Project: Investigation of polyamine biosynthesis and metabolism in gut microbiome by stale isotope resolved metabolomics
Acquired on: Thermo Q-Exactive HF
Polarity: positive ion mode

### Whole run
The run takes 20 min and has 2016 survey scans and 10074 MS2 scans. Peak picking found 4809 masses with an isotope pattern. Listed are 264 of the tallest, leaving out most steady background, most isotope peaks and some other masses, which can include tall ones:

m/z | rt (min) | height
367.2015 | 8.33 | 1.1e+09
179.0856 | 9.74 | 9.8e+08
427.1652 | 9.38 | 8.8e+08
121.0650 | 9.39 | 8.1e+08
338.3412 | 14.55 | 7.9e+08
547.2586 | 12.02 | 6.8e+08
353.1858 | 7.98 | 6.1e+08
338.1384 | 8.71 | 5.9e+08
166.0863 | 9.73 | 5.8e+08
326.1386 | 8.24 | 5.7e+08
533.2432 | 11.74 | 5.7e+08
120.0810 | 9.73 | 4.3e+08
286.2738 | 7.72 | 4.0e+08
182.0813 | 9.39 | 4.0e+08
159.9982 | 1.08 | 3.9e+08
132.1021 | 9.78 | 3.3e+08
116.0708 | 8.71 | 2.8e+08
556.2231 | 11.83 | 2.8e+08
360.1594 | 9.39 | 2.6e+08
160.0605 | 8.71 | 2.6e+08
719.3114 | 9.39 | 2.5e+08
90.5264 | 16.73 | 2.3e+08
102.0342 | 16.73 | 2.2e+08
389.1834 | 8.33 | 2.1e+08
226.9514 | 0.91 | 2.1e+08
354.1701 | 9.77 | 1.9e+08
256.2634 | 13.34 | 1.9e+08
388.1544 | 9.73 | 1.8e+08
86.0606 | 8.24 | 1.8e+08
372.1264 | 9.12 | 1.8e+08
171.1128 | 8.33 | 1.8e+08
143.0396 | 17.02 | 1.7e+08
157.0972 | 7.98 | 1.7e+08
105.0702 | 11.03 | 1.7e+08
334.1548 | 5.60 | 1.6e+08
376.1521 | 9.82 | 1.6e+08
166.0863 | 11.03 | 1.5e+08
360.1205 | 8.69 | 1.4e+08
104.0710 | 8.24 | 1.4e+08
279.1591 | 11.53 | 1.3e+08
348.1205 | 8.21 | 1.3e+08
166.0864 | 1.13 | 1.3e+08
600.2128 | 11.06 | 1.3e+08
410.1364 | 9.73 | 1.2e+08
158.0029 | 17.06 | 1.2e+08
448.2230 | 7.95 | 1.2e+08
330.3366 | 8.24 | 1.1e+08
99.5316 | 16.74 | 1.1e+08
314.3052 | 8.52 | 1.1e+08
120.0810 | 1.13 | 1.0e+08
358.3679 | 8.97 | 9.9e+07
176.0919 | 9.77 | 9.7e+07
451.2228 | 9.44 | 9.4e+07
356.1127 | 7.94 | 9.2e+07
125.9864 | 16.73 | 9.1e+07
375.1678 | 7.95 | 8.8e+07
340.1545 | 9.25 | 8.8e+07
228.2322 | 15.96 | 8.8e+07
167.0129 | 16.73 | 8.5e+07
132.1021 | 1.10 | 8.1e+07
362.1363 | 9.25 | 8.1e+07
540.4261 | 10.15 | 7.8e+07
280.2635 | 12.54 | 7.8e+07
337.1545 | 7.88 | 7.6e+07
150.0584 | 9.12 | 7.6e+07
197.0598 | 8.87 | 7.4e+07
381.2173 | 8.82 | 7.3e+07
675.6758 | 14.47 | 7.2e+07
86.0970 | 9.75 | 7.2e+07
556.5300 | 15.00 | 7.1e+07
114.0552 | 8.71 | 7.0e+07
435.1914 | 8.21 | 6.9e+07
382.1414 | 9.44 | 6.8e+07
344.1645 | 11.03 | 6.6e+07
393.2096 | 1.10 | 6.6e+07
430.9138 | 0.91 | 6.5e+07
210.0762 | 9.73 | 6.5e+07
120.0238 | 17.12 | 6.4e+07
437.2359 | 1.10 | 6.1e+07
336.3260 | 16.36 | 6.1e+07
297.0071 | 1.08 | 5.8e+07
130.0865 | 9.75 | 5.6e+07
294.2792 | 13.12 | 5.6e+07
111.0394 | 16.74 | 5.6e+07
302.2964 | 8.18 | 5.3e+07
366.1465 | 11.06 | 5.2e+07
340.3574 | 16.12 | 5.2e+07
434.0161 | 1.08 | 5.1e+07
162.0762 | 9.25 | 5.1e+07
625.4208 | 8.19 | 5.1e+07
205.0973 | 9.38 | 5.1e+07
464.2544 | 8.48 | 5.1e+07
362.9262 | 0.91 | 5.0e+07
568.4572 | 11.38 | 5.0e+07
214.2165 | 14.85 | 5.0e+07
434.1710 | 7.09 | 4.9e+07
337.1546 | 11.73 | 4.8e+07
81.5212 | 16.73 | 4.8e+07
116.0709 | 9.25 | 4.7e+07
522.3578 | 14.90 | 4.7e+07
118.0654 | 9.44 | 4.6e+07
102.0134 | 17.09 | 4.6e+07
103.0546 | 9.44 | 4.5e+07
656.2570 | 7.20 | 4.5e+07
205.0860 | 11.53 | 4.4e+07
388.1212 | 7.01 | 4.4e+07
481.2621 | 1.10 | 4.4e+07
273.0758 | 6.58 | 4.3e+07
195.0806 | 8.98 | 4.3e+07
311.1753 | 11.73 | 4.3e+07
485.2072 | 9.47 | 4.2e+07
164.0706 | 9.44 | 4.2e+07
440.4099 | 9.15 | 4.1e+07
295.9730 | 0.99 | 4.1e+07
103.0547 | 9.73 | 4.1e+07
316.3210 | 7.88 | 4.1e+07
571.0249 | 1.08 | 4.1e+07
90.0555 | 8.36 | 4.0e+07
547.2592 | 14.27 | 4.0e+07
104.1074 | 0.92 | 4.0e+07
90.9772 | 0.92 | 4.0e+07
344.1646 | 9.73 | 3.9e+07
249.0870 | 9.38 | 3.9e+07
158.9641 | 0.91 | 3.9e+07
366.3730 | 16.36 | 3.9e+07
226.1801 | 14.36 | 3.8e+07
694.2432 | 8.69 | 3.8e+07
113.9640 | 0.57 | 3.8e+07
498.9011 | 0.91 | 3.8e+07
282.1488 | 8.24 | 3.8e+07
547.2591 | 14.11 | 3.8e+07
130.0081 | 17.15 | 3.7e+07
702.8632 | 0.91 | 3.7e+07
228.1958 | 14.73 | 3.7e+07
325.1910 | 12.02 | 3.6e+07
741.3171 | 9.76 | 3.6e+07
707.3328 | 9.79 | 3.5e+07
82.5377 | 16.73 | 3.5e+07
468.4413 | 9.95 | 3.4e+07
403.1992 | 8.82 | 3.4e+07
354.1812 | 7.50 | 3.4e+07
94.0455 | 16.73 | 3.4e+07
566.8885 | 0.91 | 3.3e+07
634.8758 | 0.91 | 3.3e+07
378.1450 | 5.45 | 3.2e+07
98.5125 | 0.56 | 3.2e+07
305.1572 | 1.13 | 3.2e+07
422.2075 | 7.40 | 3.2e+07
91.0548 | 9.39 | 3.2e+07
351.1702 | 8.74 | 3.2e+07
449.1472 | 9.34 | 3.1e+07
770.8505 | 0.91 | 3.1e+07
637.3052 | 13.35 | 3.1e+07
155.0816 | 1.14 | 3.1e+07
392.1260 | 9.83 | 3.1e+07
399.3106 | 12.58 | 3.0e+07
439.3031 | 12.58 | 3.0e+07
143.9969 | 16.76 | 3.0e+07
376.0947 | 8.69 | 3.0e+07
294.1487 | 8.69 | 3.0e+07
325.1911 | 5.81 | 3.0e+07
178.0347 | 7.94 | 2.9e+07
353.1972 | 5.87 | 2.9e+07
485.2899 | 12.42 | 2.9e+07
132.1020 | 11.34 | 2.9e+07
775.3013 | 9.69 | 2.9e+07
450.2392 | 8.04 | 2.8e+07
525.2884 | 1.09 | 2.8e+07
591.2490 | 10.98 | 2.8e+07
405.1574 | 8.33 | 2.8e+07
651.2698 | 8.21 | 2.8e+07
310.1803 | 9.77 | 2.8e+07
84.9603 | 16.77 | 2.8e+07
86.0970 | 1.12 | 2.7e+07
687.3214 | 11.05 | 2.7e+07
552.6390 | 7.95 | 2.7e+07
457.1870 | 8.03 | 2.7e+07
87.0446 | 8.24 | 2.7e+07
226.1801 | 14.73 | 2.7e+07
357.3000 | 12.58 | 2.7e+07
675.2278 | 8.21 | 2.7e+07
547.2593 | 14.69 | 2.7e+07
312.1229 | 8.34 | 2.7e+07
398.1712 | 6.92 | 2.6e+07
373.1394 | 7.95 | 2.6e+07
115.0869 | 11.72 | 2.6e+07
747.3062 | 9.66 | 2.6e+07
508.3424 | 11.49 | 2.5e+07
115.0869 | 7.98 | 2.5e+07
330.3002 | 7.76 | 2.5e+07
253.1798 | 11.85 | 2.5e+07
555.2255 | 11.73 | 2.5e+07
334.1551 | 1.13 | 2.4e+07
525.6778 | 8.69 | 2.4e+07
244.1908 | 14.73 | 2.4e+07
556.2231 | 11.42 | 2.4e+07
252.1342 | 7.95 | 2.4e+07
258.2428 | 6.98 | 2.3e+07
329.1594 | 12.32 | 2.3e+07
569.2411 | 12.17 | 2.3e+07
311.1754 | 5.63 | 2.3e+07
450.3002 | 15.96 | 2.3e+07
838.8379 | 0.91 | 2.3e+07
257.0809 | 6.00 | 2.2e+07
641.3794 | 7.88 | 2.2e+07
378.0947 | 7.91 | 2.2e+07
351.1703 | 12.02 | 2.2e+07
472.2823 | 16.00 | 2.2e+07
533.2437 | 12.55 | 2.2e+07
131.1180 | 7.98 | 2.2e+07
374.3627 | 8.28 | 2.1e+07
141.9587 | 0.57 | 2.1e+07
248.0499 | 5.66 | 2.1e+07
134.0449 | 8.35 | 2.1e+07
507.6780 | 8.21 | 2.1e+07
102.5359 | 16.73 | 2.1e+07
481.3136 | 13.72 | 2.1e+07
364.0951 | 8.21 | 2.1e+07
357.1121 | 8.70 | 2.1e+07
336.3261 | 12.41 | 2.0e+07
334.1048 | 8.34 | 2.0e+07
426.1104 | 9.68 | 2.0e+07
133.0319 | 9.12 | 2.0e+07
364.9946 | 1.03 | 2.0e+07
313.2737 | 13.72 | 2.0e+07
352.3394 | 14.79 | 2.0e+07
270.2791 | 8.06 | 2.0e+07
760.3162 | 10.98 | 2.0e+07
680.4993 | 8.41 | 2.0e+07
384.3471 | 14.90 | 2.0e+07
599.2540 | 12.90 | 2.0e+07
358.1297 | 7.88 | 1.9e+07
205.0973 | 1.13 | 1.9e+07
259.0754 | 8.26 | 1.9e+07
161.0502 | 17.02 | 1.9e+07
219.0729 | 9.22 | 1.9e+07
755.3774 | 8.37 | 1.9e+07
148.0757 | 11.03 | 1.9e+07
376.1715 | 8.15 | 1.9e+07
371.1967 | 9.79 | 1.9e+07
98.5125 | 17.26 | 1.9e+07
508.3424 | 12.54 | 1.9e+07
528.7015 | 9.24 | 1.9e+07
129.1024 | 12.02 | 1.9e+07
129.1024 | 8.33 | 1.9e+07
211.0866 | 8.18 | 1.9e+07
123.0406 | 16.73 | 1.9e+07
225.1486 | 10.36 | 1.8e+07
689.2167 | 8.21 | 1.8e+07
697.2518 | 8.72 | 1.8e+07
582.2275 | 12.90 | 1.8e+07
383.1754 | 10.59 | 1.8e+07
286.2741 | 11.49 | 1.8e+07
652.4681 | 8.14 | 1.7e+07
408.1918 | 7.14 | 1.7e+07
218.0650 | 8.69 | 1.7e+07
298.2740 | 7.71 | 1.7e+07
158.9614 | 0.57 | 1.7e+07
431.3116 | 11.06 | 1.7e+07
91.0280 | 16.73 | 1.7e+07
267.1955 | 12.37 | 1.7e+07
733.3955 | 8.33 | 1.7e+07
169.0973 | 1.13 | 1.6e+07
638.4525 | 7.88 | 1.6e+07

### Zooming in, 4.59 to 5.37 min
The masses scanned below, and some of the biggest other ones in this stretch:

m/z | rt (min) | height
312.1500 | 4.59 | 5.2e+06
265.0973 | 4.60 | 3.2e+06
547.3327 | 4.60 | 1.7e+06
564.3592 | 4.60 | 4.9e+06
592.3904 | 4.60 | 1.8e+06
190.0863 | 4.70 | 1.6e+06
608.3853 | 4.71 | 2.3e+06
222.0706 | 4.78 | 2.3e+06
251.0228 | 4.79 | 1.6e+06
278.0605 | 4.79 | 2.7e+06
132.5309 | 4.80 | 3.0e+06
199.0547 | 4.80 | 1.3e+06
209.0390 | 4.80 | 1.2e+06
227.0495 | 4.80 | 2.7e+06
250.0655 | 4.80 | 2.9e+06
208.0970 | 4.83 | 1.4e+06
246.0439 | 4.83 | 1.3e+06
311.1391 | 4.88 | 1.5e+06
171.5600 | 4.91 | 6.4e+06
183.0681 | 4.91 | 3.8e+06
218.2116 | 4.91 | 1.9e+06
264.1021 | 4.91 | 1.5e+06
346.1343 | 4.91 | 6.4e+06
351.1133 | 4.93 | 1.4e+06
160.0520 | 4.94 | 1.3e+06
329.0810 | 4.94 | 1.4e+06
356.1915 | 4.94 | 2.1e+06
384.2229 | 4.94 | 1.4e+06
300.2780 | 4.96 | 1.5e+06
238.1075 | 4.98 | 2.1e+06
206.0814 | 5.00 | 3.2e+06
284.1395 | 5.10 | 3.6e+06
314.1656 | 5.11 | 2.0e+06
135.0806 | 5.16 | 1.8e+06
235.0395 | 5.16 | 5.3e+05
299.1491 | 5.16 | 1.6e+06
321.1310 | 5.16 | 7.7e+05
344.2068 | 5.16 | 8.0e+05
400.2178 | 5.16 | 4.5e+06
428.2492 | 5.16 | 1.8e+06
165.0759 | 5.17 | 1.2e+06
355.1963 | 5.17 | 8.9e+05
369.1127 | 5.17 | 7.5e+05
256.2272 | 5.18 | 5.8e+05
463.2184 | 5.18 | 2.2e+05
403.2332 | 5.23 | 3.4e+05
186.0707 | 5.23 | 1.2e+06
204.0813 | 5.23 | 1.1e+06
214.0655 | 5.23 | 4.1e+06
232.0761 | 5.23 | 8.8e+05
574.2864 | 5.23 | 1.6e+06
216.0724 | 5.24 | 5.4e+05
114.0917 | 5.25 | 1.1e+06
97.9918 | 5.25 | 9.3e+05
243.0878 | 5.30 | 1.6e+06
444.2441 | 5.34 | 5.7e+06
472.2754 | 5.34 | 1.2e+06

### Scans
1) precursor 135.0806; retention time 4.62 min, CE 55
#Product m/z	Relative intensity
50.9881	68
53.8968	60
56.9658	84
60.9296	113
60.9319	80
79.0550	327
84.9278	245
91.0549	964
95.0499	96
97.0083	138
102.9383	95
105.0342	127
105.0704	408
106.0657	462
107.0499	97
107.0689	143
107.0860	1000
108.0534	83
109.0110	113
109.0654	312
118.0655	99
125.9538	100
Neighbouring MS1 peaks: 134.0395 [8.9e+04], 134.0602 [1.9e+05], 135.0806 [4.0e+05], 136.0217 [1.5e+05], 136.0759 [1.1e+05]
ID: C9H11O+; most likely C9H10O as [M+H]+. No structure assigned. Class: Benzene and substituted derivatives. A better scan would help confirm this.
Peaks: 109.0654 C7H9O+ (loss of C2H2) | 107.0860 C8H11+ (loss of CO) | 107.0499 C7H7O+ (loss of C2H4) | 105.0704 C8H9+ (loss of CH2O) | 105.0342 C7H5O+ (loss of C2H6) | 95.0499 C6H7O+ (loss of C3H4) | 91.0549 C7H7+ (loss of C2H4O) | 79.0550 C6H7+ (loss of C3H4O)
Ranked candidates for C9H10O [M+H]+: 3,4-Dimethylbenzaldehyde, Cc1ccc(C=O)cc1C, p=13% | 2,4-Dimethylbenzaldehyde, Cc1ccc(C=O)c(C)c1, p=7% | 3,5-Dimethylbenzaldehyde, Cc1cc(C)cc(C=O)c1, p=4% | something else, p=76%

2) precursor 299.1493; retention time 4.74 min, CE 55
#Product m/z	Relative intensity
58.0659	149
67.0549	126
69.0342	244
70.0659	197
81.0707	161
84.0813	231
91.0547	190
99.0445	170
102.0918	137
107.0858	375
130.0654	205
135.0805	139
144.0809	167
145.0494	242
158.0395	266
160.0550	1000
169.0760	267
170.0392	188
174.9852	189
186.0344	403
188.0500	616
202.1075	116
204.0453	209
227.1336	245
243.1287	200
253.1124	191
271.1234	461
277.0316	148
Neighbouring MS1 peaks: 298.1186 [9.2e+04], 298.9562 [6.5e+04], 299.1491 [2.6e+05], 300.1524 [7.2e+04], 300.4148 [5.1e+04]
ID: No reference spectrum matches. No formula scored well. Low-mass fragments fit 130.0654 C9H8N+, 107.0858 C8H11+, 102.0918 C5H12NO+, 99.0445 C5H7O2+, 91.0547 C7H7+, 84.0813 C5H10N+, 81.0707 C6H9+, 70.0659 C4H8N+, 69.0342 C4H5O+, 67.0549 C5H7+, 58.0659 C3H8N+.

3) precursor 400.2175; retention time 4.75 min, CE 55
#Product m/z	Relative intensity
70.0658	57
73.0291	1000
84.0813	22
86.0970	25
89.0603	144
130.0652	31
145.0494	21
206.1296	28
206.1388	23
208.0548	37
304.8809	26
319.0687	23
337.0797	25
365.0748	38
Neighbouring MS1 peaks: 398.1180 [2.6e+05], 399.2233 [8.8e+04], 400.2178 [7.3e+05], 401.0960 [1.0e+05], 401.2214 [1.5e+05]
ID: Ion formula probably C16H34NO10+.
Peaks: 89.0603 C4H9O2+ | 73.0291 C3H5O2+
Ranked candidates for C16H30O10 [M+NH4]+: O=C(O)CCOCCOCCOCCOCCOCCOCCC(=O)O, p=38% | O=COCCOCCOCCOCCOCCOCCOCCOC=O (in silico), p=3% | something else, p=59%

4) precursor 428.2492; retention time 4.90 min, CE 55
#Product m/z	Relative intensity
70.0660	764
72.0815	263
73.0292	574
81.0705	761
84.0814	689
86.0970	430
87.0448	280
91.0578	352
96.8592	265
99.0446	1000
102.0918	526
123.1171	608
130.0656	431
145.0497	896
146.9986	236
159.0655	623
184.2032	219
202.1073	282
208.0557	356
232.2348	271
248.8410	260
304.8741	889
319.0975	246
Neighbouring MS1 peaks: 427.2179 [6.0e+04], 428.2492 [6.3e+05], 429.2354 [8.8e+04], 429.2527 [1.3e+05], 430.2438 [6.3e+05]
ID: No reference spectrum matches. No formula scored well. Low-mass fragments fit 130.0656 C9H8N+, 123.1171 C9H15+, 102.0918 C5H12NO+, 99.0446 C5H7O2+, 87.0448 C4H7O2+, 86.0970 C5H12N+, 84.0814 C5H10N+, 81.0705 C6H9+, 73.0292 C3H5O2+, 72.0815 C4H10N+, 70.0660 C4H8N+.

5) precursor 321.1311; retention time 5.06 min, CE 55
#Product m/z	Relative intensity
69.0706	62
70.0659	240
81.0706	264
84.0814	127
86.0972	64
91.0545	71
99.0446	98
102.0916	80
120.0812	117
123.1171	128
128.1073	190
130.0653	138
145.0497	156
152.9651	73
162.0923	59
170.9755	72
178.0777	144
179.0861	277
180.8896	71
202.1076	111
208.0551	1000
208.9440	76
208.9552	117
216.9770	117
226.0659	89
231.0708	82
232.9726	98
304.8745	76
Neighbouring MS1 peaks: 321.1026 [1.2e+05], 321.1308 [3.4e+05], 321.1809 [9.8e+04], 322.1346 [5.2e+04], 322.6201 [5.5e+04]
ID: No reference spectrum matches. No formula scored well. Low-mass fragments fit 130.0653 C9H8N+, 128.1073 C7H14NO+, 123.1171 C9H15+, 120.0812 C8H10N+, 102.0916 C5H12NO+, 99.0446 C5H7O2+, 91.0545 C7H7+, 86.0972 C5H12N+, 84.0814 C5H10N+, 81.0706 C6H9+, 70.0659 C4H8N+, 69.0706 C5H9+.

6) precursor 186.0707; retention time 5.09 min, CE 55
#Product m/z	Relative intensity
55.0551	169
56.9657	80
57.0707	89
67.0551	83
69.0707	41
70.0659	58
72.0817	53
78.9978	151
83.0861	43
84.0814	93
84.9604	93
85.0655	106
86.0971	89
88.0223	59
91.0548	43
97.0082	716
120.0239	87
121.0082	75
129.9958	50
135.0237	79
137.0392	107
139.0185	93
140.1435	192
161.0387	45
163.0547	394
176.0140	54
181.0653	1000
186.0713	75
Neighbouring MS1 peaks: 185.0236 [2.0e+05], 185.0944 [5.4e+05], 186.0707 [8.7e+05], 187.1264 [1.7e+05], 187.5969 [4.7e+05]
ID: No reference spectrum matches. No formula scored well. Low-mass fragments fit 86.0971 C5H12N+, 85.0655 C5H9O+, 84.0814 C5H10N+, 72.0817 C4H10N+, 70.0659 C4H8N+, 67.0551 C5H7+.

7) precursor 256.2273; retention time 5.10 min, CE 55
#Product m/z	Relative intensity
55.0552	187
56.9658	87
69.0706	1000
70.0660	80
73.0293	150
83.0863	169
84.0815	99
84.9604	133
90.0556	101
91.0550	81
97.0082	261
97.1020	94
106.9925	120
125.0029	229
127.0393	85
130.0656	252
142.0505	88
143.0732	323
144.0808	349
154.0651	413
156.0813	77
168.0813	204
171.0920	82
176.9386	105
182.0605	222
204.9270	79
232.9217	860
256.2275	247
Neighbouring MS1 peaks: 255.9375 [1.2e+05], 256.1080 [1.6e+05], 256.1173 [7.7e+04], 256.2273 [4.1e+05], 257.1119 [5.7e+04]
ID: Ion formula probably C15H30NO2+. Much of the strong signal is not assigned to this ion. The spectrum may be mixed.

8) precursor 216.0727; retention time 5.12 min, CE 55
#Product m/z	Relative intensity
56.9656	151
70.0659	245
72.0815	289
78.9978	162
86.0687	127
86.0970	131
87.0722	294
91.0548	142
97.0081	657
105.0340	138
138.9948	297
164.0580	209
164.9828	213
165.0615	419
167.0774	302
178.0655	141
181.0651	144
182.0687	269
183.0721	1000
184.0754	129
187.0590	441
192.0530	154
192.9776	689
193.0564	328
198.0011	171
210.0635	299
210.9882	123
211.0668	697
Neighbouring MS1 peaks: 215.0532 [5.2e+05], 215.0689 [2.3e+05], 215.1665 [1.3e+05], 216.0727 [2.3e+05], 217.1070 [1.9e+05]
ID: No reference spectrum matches. No formula scored well. Low-mass fragments fit 164.0580 C6H6N5O+.

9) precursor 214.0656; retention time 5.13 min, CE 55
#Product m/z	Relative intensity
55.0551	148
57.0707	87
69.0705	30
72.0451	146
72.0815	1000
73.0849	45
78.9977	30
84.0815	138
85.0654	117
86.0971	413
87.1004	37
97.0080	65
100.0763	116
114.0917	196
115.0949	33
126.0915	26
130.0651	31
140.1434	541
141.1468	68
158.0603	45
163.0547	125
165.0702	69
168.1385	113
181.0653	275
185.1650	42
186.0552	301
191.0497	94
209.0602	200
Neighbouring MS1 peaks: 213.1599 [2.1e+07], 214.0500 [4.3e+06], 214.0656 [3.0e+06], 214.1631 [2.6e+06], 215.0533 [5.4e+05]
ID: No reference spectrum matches. No formula scored well. Low-mass fragments fit 114.0917 C6H12NO+, 100.0763 C5H10NO+, 85.0654 C5H9O+, 84.0815 C5H10N+, 72.0815 C4H10N+, 72.0451 C3H6NO+. The spectrum may be mixed.

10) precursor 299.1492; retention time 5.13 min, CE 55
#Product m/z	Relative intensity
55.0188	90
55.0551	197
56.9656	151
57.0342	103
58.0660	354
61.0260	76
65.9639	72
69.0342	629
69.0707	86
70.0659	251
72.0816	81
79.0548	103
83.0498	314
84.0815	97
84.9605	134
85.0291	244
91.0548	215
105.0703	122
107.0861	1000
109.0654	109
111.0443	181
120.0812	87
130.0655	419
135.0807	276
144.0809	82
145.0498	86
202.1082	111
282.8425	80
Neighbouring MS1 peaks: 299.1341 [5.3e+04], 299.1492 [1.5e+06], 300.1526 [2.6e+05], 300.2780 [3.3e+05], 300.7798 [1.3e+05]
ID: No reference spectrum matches. No formula scored well. Low-mass fragments fit 135.0807 C9H11O+, 130.0655 C9H8N+, 120.0812 C8H10N+, 111.0443 C6H7O2+, 109.0654 C7H9O+, 107.0861 C8H11+, 105.0703 C8H9+, 91.0548 C7H7+, 85.0291 C4H5O2+, 84.0815 C5H10N+, 83.0498 C5H7O+, 79.0548 C6H7+, 72.0816 C4H10N+, 70.0659 C4H8N+, 69.0707 C5H9+, 69.0342 C4H5O+, 57.0342 C3H5O+.

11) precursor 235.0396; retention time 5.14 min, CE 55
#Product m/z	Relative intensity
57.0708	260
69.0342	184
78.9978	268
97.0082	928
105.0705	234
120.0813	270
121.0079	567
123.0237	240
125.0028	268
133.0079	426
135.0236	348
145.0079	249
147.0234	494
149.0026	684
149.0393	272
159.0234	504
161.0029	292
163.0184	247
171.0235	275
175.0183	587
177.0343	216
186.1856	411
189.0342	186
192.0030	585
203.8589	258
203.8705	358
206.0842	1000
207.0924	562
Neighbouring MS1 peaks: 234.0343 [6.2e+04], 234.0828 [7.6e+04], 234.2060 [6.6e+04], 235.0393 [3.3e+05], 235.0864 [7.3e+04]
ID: Reads as calcium adduct ion (CaC9H11N2O3+).

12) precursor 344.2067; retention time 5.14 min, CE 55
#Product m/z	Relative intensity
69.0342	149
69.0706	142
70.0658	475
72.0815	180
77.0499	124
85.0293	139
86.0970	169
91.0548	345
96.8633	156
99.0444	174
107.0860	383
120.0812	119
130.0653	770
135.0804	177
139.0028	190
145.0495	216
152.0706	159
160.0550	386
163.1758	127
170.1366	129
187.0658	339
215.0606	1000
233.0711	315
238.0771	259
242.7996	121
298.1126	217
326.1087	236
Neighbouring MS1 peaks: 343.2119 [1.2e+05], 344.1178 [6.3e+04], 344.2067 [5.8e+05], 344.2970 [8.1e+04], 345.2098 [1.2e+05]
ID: Ion formula probably C17H30NO6+. This spectrum alone may not be enough to confirm it.
Peaks: 152.0706 C8H10NO2+ (loss of C9H20O4) | 145.0495 C6H9O4+ (loss of C11H21NO2) | 135.0804 C9H11O+ | 130.0653 C9H8N+ | 120.0812 C8H10N+ | 107.0860 C8H11+ | 99.0444 C5H7O2+ | 91.0548 C7H7+ | 86.0970 C5H12N+ | 85.0293 C4H5O2+ | 72.0815 C4H10N+ | 70.0658 C4H8N+ | 69.0706 C5H9+ | 69.0342 C4H5O+

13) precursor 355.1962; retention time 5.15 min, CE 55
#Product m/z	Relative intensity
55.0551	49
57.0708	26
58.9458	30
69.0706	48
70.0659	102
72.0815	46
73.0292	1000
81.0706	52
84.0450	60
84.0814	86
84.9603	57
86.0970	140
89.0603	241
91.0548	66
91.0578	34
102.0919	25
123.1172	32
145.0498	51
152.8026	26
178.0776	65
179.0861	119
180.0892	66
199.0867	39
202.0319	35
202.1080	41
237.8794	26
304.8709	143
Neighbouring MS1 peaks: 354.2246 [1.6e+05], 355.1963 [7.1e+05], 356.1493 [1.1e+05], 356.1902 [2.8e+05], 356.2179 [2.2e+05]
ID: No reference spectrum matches. No formula scored well. Low-mass fragments fit 91.0548 C7H7+, 89.0603 C4H9O2+, 86.0970 C5H12N+, 84.0814 C5H10N+, 84.0450 C4H6NO+, 81.0706 C6H9+, 73.0292 C3H5O2+, 70.0659 C4H8N+.

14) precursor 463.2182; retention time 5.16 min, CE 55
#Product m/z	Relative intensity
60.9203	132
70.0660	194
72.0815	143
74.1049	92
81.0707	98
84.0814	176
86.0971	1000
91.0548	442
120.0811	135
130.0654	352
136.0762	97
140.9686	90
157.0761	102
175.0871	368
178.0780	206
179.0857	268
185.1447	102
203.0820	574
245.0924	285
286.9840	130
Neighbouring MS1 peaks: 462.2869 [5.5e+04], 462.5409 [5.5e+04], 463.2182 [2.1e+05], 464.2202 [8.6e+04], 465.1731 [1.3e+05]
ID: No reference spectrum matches. No formula scored well. Low-mass fragments fit 136.0762 C8H10NO+, 130.0654 C9H8N+, 120.0811 C8H10N+, 91.0548 C7H7+, 86.0971 C5H12N+, 84.0814 C5H10N+, 81.0707 C6H9+, 72.0815 C4H10N+, 70.0660 C4H8N+.

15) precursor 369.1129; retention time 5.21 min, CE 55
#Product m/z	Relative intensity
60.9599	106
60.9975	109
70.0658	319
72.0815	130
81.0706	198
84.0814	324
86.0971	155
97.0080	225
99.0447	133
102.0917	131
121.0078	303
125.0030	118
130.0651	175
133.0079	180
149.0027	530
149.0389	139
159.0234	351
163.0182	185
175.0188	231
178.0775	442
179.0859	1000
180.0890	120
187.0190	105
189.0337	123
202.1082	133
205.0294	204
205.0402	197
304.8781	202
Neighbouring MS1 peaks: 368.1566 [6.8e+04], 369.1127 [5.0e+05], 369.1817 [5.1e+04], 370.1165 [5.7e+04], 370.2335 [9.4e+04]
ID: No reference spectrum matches. No formula scored well. Low-mass fragments fit 102.0917 C5H12NO+, 99.0447 C5H7O2+, 86.0971 C5H12N+, 84.0814 C5H10N+, 81.0706 C6H9+, 72.0815 C4H10N+, 70.0658 C4H8N+.

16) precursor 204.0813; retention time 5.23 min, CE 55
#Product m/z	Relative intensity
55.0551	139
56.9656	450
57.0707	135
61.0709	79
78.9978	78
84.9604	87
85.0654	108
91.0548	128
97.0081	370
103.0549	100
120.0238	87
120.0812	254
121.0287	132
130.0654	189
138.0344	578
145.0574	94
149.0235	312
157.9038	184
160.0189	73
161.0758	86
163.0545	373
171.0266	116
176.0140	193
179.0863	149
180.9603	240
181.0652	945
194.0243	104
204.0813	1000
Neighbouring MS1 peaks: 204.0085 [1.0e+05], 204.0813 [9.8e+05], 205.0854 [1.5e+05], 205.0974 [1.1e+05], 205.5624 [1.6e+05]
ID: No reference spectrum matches. No formula scored well. Low-mass fragments fit 85.0654 C5H9O+.

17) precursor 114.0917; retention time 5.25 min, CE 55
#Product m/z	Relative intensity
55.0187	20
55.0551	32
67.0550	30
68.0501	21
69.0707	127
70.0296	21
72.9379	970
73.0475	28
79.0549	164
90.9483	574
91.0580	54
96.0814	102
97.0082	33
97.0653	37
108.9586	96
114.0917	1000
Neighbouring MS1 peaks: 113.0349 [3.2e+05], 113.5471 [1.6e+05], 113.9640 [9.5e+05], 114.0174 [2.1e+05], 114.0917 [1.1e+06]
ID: Ion formula probably C6H12NO+. Possibly formed in the source. The spectrum may be mixed.

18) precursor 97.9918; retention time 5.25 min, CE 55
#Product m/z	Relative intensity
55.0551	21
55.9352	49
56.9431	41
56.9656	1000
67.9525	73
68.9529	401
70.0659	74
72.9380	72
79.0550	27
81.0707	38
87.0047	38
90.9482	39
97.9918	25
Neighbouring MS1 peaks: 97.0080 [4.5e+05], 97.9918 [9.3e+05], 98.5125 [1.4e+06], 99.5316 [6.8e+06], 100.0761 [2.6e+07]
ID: Reads as inorganic or metal-containing ion. The spectrum may be mixed.

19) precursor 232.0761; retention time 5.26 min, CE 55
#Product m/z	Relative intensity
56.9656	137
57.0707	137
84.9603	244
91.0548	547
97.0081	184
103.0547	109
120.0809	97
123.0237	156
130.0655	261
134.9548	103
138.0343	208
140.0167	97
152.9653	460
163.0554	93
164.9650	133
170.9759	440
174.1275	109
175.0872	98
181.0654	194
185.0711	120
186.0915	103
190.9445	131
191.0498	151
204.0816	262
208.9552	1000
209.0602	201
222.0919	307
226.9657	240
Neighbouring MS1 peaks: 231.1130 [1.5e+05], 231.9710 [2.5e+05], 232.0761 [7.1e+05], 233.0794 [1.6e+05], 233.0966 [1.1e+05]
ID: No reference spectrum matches. No formula scored well. Mass differences fit CO to 204.0816. Low-mass fragments fit 163.0554 C13H7+, 91.0548 C7H7+.

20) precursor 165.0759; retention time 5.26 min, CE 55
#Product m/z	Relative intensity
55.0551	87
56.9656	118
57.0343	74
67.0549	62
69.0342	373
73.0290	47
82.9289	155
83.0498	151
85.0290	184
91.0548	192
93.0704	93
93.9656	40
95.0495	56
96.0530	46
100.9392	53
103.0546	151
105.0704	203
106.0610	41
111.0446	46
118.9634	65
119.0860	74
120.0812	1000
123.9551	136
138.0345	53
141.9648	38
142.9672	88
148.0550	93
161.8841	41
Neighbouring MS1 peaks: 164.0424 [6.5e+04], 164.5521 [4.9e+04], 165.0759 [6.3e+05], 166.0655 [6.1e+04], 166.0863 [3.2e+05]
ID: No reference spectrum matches. No formula scored well.

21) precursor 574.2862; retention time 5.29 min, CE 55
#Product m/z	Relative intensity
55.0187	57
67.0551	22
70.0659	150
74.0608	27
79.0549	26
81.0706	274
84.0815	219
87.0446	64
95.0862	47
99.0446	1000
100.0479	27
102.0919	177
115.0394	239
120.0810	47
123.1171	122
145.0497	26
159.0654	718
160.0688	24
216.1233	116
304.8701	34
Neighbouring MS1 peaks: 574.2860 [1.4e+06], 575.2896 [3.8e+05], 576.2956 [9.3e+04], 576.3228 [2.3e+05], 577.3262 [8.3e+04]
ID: Ion formula probably C27H44NO12+.
Peaks: 216.1233 C10H18NO4+ | 159.0654 C7H11O4+ | 123.1171 C9H15+ | 115.0394 C5H7O3+ | 99.0446 C5H7O2+ | 95.0862 C7H11+ | 87.0446 C4H7O2+ | 81.0706 C6H9+ | 55.0187 C3H3O+

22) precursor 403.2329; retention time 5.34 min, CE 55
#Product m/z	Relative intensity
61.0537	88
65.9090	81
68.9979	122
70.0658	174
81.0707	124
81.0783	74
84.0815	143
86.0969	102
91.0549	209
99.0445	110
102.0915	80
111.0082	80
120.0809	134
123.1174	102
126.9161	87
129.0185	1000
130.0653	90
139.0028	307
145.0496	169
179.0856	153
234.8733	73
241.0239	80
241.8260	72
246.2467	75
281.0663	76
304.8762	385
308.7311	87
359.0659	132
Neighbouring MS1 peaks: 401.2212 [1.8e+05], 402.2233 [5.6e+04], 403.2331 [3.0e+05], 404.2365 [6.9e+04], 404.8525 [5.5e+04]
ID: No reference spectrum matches. No formula scored well. Low-mass fragments fit 130.0653 C9H8N+, 123.1174 C9H15+, 120.0809 C8H10N+, 111.0082 C5H3O3+, 102.0915 C5H12NO+, 99.0445 C5H7O2+, 91.0549 C7H7+, 86.0969 C5H12N+, 84.0815 C5H10N+, 81.0707 C6H9+, 70.0658 C4H8N+.

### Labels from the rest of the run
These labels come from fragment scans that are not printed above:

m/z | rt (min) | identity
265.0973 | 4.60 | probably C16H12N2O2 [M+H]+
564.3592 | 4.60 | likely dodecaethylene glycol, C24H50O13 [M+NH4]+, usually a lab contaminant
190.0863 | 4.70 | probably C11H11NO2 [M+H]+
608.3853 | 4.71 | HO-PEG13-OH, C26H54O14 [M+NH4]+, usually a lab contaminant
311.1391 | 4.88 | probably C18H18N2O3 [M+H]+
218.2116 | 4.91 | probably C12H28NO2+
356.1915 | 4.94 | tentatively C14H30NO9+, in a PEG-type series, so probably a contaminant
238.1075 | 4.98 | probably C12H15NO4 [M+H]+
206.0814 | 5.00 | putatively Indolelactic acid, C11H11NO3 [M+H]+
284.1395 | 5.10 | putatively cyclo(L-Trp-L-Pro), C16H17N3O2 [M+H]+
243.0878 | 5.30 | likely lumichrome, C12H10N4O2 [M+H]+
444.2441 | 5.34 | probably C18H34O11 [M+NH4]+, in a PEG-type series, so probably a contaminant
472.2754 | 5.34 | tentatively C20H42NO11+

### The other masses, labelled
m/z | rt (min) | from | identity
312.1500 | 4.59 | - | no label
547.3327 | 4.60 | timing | probably [M+H]+ of the molecule that gives 564.3592 (likely dodecaethylene glycol), usually a lab contaminant
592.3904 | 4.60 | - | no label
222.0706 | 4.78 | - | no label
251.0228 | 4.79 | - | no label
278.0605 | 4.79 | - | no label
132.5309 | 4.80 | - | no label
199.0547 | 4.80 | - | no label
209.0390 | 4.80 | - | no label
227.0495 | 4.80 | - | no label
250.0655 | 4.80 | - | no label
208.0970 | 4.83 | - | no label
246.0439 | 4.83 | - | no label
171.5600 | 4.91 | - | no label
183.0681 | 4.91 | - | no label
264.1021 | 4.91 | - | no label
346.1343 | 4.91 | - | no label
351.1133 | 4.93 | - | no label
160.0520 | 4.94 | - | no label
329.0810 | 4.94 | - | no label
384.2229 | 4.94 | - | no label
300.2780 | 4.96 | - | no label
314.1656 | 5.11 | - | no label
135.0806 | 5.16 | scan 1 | probably C9H10O [M+H]+
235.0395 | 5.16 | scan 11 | probably a calcium adduct ion
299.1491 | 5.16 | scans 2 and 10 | no label
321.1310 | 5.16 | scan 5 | no label
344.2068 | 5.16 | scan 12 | tentatively C17H30NO6+
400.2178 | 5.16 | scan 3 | tentatively C16H34NO10+, in a PEG-type series, so probably a contaminant
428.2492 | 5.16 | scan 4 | no label
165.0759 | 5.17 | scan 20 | no label
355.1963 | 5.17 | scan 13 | no label
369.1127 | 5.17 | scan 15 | no label
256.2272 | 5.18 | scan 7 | tentatively C15H30NO2+ (the spectrum may be mixed)
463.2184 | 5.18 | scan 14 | no label
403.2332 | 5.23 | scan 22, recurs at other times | no label (perhaps background, or a peak's tail)
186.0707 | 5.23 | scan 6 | no label
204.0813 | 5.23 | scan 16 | no label
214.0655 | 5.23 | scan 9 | no label
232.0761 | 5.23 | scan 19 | no label
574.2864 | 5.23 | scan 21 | tentatively C27H44NO12+
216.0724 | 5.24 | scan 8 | no label
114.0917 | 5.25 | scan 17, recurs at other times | tentatively C6H12NO+ (the spectrum may be mixed) (perhaps background, or a peak's tail)
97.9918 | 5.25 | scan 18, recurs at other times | probably an inorganic or metal-containing ion (perhaps background, or a peak's tail)

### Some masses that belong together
- At 4.60 min, 2 masses probably come from one molecule, likely dodecaethylene glycol (C24H50O13), usually a lab contaminant: 564.3592 [M+NH4]+ and 547.3327 [M+H]+.